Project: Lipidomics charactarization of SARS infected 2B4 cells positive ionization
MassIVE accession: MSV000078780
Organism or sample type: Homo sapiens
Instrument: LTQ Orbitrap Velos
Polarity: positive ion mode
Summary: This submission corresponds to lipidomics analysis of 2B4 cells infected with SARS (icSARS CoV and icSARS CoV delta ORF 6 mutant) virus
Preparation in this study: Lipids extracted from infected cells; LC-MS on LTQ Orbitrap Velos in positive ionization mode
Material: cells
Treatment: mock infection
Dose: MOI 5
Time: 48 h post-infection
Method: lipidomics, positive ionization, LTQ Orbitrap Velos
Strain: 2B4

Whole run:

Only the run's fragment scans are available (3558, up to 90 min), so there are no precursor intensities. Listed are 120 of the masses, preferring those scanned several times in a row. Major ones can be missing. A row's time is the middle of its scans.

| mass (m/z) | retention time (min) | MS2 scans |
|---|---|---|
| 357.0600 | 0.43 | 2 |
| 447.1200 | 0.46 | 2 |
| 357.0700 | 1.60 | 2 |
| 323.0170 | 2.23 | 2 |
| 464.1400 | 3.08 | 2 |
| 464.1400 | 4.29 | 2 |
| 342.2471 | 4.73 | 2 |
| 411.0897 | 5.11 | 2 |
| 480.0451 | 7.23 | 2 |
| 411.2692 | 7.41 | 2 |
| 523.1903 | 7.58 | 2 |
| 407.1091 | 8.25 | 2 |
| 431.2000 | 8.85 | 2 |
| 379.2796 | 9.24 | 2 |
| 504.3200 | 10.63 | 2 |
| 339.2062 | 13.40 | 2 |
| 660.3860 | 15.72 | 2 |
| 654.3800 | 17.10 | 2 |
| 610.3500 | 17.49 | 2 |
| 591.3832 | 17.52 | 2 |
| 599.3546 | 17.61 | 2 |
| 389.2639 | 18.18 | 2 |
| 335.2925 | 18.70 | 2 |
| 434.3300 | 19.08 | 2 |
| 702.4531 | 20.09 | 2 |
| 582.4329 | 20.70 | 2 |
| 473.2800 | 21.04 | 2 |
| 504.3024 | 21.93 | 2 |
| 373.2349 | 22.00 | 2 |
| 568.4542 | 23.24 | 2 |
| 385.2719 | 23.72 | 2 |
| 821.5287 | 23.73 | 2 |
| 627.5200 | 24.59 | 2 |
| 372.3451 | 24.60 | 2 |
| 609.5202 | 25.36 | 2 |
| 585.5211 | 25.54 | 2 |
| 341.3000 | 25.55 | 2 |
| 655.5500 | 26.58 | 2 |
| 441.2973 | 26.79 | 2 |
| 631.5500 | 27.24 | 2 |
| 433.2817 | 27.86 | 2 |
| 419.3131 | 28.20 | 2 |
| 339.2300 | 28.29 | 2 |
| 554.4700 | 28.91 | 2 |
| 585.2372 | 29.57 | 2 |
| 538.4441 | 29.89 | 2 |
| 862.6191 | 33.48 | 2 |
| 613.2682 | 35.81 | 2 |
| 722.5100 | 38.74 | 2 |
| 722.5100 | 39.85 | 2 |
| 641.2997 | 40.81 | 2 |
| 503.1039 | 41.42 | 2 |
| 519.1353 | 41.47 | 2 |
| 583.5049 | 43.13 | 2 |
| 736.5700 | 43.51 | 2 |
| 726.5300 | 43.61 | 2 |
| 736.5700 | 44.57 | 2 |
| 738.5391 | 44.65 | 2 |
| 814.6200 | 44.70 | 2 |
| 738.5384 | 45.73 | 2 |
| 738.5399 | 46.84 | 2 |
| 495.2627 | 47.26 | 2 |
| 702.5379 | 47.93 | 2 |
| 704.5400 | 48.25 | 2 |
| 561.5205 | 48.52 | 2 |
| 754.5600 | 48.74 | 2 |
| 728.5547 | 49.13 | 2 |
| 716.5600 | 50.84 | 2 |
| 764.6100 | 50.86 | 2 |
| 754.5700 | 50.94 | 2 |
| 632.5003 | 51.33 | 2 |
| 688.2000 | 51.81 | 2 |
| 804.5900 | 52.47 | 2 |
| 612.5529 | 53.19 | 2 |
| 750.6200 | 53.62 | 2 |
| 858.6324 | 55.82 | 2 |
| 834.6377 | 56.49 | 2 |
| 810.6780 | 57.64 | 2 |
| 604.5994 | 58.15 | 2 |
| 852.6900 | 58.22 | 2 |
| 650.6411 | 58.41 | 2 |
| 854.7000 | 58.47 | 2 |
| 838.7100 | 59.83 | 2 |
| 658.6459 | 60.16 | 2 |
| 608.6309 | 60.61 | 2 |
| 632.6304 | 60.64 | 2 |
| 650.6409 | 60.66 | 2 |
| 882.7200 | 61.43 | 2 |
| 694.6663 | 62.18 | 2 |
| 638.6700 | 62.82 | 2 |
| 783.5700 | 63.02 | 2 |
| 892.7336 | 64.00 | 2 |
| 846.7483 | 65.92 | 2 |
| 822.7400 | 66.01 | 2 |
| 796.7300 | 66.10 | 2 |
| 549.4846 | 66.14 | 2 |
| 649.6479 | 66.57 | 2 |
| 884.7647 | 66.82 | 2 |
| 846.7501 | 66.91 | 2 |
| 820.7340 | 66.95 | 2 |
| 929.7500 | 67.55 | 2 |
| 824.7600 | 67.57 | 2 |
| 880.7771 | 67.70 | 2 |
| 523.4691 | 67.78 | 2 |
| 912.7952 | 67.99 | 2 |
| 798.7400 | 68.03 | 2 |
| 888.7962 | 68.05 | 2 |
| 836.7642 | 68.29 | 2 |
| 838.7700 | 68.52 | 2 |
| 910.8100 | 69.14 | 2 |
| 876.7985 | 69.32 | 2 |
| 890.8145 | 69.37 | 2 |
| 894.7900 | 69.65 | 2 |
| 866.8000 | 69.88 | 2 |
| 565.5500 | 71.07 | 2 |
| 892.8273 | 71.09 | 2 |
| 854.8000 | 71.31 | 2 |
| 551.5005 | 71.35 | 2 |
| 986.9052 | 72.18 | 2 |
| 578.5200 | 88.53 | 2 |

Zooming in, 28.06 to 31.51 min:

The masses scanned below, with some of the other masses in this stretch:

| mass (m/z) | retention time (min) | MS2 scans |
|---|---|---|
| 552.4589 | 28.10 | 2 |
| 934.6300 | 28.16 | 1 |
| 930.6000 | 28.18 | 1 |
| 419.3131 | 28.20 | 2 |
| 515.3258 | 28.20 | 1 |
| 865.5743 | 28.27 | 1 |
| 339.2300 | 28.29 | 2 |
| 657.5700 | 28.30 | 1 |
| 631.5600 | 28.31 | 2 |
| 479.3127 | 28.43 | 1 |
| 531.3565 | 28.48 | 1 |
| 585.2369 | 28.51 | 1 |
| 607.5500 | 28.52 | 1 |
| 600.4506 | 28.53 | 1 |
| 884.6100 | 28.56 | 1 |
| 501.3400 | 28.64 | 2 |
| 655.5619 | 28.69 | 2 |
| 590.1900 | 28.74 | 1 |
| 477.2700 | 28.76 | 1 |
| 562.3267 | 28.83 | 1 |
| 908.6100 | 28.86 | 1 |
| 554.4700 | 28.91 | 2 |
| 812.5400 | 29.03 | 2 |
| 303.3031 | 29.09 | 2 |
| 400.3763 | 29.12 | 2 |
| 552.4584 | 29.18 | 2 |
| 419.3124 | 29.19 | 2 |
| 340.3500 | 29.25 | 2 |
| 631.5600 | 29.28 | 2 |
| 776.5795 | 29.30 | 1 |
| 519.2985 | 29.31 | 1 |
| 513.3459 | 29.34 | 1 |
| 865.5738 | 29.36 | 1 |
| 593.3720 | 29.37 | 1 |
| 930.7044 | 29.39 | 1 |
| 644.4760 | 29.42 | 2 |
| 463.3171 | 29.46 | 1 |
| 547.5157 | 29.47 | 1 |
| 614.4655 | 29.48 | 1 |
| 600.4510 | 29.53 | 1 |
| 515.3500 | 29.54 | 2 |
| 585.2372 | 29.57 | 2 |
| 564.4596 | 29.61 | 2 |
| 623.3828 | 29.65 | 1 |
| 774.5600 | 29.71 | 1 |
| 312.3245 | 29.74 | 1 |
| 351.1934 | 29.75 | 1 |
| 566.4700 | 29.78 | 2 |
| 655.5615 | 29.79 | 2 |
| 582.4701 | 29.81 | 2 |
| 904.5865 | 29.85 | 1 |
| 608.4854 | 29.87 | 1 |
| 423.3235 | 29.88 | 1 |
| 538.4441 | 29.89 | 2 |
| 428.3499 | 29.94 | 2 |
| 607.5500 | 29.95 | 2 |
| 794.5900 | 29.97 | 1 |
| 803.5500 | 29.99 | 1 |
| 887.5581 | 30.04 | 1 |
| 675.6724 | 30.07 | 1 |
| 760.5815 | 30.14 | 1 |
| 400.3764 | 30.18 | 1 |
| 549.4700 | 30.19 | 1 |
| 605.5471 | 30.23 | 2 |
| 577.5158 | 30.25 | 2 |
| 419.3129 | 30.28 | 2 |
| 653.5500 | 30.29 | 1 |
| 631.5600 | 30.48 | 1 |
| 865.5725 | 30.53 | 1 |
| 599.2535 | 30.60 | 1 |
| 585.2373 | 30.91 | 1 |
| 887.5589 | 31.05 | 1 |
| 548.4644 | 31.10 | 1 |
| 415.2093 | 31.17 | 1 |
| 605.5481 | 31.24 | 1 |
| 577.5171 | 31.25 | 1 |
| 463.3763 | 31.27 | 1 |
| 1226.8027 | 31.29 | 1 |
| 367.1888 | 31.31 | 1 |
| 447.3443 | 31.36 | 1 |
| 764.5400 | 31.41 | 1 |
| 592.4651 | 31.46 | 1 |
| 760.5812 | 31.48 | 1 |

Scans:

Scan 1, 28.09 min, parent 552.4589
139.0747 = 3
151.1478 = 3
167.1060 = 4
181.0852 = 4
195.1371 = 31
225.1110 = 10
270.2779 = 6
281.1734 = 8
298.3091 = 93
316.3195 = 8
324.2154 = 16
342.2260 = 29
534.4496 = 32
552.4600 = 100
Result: Tentative composition C33H62NO5+. A better scan would help confirm this. (p = 0.77).
Peaks:
  552.4600 C33H62NO5+ precursor
  534.4496 C33H60NO4+ loss of H2O
  342.2260 C18H32NO5+
  324.2154 C18H30NO4+
  316.3195 C19H42NO2+
  298.3091 C19H40NO+
  281.1734 C16H25O4+
  270.2779 C17H36NO+
  225.1110 C12H17O4+
  195.1371 C12H19O2+
  167.1060 C10H15O2+

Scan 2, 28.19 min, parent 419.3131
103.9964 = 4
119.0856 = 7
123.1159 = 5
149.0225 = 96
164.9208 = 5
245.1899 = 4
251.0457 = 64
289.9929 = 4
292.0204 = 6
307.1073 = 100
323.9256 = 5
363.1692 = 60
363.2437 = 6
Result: C26H43O4+; most likely C26H42O4 as [M+H]+. No structure assigned. Some main peaks are unassigned, so the spectrum may be mixed.

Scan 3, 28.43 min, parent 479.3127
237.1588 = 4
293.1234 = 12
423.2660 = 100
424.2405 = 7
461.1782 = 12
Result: Tentative formulas, best first: C31H43O4+, score 0.21.

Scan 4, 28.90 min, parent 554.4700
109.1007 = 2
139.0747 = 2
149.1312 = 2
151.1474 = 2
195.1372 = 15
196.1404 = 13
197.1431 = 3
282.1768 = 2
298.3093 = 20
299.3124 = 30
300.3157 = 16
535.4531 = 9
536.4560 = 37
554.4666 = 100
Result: Fragments with one fitting formula: 151.1474 C11H19+, 109.1007 C8H13+.

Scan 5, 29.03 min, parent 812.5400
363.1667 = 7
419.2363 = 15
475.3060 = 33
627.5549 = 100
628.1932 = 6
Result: Tentative composition C44H79NO10P+.
Peaks:
  627.5549 C38H75O6+
  419.2363 C31H31O+

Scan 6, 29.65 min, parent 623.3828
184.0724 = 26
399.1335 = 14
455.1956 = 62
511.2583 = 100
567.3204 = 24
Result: Mass differences fit C4H8 to 567.3204. Tentative formulas, best first: C38H56O5P+, score 0.46.

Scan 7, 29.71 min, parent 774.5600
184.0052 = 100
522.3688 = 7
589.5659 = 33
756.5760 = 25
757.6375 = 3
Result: Tentative composition C42H81NO9P+. A better scan would help confirm this. Some main peaks are unassigned, so the spectrum may be mixed.

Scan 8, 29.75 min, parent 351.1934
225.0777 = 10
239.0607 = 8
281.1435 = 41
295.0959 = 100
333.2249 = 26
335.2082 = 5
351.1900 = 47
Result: Composition C23H27O3+; not identified further. A better scan would help confirm this. Some main peaks are unassigned, so the spectrum may be mixed.

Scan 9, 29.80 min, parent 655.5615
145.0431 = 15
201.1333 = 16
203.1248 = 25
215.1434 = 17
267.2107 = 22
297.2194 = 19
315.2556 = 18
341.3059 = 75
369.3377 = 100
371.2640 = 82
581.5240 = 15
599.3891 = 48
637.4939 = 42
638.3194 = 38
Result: Composition C43H75O4+; not identified further. A better scan would help confirm this.

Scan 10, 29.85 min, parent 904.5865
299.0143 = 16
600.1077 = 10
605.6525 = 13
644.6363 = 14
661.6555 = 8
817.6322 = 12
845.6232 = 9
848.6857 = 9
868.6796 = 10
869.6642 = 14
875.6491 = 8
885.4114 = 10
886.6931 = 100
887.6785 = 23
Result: Tentative composition C47H87NO13P+. Some main peaks are unassigned, so the spectrum may be mixed.

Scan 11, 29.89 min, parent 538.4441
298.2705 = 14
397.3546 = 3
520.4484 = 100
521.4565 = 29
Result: Tentative composition C32H60NO5+. A better scan would help confirm this. Some main peaks are unassigned, so the spectrum may be mixed.

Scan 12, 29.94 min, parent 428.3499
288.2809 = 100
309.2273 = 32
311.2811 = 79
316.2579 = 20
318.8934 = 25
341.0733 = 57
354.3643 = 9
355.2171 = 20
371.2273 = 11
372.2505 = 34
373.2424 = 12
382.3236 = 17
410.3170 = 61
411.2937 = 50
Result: Tentative composition C28H46NO2+.

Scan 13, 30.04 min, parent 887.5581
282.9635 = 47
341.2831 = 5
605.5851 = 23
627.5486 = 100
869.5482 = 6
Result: Tentatively the lipid PI 38:4 (C47H83O13P, [M+H]+). A better scan would help confirm this. (p = 0.67).
Peaks:
  869.5482 C47H82O12P+ loss of H2O
  627.5486 C45H71O+
  605.5851 C40H77O3+
  341.2831 C24H37O+

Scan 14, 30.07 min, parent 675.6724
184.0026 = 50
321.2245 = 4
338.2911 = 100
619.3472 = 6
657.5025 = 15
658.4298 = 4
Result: Tentative composition C44H87N2O2+. A better scan would help confirm this. (p = 0.72)

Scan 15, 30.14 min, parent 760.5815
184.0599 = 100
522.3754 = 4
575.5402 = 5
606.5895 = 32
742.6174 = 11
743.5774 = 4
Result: Tentatively the lipid PC 34:1 (C42H82NO8P, [M+H]+). (p = 0.56).
Peaks:
  184.0599 C8H10NO4+

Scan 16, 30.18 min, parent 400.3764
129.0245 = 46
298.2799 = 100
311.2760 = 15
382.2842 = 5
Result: Tentative composition C24H50NO3+. A better scan would help confirm this. Some main peaks are unassigned, so the spectrum may be mixed.

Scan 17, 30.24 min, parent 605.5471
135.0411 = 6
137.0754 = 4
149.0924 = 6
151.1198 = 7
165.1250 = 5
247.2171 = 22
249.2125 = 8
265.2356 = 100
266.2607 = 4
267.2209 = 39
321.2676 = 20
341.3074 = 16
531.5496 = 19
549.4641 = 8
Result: Tentative composition C39H73O4+.

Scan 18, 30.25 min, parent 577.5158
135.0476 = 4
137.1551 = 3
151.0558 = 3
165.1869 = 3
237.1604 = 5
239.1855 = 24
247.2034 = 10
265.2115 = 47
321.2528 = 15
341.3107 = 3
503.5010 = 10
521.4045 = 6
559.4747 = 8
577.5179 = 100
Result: Composition C37H69O4+; not identified further. A better scan would help confirm this.

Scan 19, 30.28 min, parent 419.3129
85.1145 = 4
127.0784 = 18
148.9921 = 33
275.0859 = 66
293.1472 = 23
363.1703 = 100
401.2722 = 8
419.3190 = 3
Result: Composition C26H43O4+; not identified further. A better scan would help confirm this. Some main peaks are unassigned, so the spectrum may be mixed.

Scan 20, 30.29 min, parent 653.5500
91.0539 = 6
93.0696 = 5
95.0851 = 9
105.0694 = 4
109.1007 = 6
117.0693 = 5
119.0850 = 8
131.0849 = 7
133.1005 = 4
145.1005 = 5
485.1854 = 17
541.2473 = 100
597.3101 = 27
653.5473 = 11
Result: Fragments with one fitting formula: 131.0849 C10H11+, 119.0850 C9H11+, 109.1007 C8H13+, 95.0851 C7H11+, 93.0696 C7H9+, 91.0539 C7H7+.

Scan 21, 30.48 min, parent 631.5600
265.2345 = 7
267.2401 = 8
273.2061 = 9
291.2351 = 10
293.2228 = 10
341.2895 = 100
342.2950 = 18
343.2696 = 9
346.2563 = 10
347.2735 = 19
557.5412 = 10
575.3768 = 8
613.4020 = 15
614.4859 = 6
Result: Tentative composition C41H75O4+. A better scan would help confirm this. Some main peaks are unassigned, so the spectrum may be mixed.

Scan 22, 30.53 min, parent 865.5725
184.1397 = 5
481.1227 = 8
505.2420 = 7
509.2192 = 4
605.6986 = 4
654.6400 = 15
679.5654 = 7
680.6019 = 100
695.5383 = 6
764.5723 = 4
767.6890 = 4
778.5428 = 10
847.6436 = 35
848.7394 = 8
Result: Tentative composition C45H86O13P+. Another ion of the same compound would help confirm this.

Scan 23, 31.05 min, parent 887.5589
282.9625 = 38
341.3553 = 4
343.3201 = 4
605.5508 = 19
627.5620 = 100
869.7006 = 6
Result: C47H84O13P+; most likely C47H83O13P as [M+H]+. No structure assigned. A better scan would help confirm this. (p = 0.74)

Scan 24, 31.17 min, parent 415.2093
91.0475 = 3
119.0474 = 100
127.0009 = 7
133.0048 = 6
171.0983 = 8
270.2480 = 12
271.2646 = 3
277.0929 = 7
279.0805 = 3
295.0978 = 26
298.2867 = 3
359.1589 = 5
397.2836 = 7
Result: Tentative composition C24H31O6+. Some main peaks are unassigned, so the spectrum may be mixed.

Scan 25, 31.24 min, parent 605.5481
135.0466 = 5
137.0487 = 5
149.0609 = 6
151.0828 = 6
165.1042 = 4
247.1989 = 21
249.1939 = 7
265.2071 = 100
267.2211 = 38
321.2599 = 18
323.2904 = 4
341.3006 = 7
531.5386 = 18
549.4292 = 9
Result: Composition C39H73O4+; not identified further. A better scan would help confirm this.

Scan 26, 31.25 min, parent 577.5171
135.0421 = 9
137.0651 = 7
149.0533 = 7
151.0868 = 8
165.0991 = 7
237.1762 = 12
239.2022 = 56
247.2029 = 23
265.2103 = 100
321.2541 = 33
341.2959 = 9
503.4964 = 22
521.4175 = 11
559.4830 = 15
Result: Tentative composition C37H69O4+. A better scan would help confirm this.

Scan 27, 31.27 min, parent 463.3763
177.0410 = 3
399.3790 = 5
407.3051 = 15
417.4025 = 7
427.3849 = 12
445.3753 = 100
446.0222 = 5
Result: Composition C29H51O4+; not identified further. A better scan would help confirm this. Some main peaks are unassigned, so the spectrum may be mixed.

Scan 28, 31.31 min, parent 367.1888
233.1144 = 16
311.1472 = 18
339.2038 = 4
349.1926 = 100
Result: Composition C23H27O4+; not identified further. A better scan would help confirm this. Some main peaks are unassigned, so the spectrum may be mixed.

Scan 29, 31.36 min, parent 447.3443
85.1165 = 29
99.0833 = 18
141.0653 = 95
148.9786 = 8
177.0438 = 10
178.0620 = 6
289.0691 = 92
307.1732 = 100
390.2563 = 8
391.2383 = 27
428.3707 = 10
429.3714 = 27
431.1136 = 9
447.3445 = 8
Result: Tentative composition C28H47O4+. A better scan would help confirm this. Some main peaks are unassigned, so the spectrum may be mixed.

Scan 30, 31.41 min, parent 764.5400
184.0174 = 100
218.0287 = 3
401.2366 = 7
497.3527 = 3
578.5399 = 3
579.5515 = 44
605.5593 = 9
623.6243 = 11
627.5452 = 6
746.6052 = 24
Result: Tentative composition C40H79NO10P+.

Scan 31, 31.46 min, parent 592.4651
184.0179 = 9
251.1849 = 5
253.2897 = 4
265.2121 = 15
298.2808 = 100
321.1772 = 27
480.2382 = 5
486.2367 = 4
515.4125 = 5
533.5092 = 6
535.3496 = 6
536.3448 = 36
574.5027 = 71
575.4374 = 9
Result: Tentative composition C32H67NO6P+. A better scan would help confirm this.

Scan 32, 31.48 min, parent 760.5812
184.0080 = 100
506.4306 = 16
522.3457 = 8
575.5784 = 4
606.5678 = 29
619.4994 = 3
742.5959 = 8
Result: Tentative composition C42H83NO8P+. A better scan would help confirm this.

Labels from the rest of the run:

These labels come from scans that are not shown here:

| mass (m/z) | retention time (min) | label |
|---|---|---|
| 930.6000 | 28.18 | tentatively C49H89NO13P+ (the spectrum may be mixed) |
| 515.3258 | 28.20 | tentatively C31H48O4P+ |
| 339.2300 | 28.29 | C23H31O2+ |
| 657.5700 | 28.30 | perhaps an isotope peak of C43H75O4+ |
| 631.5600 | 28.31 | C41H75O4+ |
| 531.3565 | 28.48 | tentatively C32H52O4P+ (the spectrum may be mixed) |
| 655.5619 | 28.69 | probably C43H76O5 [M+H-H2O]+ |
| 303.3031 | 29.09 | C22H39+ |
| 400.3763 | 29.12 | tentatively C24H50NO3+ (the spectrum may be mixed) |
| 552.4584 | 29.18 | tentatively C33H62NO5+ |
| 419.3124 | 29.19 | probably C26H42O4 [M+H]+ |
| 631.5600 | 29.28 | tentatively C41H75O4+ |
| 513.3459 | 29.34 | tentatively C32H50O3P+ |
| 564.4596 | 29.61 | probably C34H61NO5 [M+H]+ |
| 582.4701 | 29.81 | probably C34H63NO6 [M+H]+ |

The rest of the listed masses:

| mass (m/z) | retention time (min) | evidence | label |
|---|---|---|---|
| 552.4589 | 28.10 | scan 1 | tentatively C33H62NO5+ |
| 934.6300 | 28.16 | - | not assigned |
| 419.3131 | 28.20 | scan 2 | probably C26H42O4 [M+H]+ (the spectrum may be mixed) |
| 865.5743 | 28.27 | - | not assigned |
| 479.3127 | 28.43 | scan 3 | not assigned |
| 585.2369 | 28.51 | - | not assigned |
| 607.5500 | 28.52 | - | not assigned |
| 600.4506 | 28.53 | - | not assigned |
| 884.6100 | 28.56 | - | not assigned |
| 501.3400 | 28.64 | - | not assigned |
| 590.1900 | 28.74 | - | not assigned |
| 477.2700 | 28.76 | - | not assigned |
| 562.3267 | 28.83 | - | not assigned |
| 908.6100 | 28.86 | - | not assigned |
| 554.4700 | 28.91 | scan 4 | not assigned |
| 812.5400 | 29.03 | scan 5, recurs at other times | tentatively C44H79NO10P+ (perhaps background, or a peak's tail) |
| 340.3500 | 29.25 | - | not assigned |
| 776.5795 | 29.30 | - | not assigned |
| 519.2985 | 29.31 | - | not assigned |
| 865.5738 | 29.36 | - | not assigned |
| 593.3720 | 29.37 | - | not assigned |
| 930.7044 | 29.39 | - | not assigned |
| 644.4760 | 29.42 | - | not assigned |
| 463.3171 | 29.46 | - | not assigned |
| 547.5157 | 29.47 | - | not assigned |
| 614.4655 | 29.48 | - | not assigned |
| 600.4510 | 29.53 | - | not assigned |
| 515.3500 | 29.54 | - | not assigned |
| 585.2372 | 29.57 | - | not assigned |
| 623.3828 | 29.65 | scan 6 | not assigned |
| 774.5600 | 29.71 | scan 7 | tentatively C42H81NO9P+ (the spectrum may be mixed) |
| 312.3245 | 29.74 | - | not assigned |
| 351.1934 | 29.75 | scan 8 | probably C23H27O3+ (the spectrum may be mixed) |
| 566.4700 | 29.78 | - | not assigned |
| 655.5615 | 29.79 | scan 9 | probably C43H75O4+ |
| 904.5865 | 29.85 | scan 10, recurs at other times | tentatively C47H87NO13P+ (the spectrum may be mixed) (perhaps background, or a peak's tail) |
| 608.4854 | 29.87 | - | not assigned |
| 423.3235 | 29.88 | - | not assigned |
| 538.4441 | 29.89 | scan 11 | tentatively C32H60NO5+ (the spectrum may be mixed) |
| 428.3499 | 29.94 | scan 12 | tentatively C28H46NO2+ |
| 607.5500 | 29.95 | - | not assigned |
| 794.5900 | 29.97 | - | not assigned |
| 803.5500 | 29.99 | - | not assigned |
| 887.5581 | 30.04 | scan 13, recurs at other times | tentatively PI 38:4, C47H83O13P [M+H]+ (perhaps background, or a peak's tail) |
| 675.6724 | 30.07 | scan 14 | tentatively C44H87N2O2+ |
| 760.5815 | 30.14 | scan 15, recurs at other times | tentatively PC 34:1, C42H82NO8P [M+H]+ (perhaps background, or a peak's tail) |
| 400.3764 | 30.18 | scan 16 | tentatively C24H50NO3+ (the spectrum may be mixed) |
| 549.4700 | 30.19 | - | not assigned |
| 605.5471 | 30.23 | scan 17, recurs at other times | tentatively C39H73O4+ (perhaps background, or a peak's tail) |
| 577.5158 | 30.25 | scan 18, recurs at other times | probably C37H69O4+ (perhaps background, or a peak's tail) |
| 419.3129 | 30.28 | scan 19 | probably C26H43O4+ (the spectrum may be mixed) |
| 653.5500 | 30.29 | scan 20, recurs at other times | not assigned (perhaps background, or a peak's tail) |
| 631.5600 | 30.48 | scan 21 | tentatively C41H75O4+ (the spectrum may be mixed) |
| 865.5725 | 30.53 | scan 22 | tentatively C45H86O13P+ |
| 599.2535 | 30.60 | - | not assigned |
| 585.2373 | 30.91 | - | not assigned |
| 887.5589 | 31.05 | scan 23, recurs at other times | probably C47H83O13P [M+H]+ (perhaps background, or a peak's tail) |
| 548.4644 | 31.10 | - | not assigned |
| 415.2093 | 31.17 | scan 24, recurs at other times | tentatively C24H31O6+ (the spectrum may be mixed) (perhaps background, or a peak's tail) |
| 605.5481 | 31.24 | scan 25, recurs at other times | probably C39H73O4+ (perhaps background, or a peak's tail) |
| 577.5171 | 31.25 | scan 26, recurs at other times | tentatively C37H69O4+ (perhaps background, or a peak's tail) |
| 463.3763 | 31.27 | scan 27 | probably C29H51O4+ (the spectrum may be mixed) |
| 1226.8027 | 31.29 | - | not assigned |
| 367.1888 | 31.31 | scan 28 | probably C23H27O4+ (the spectrum may be mixed) |
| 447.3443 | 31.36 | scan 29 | tentatively C28H47O4+ (the spectrum may be mixed) |
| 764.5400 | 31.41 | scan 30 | tentatively C40H79NO10P+ |
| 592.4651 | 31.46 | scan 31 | tentatively C32H67NO6P+ |
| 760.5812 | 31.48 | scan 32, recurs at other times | tentatively C42H83NO8P+ (perhaps background, or a peak's tail) |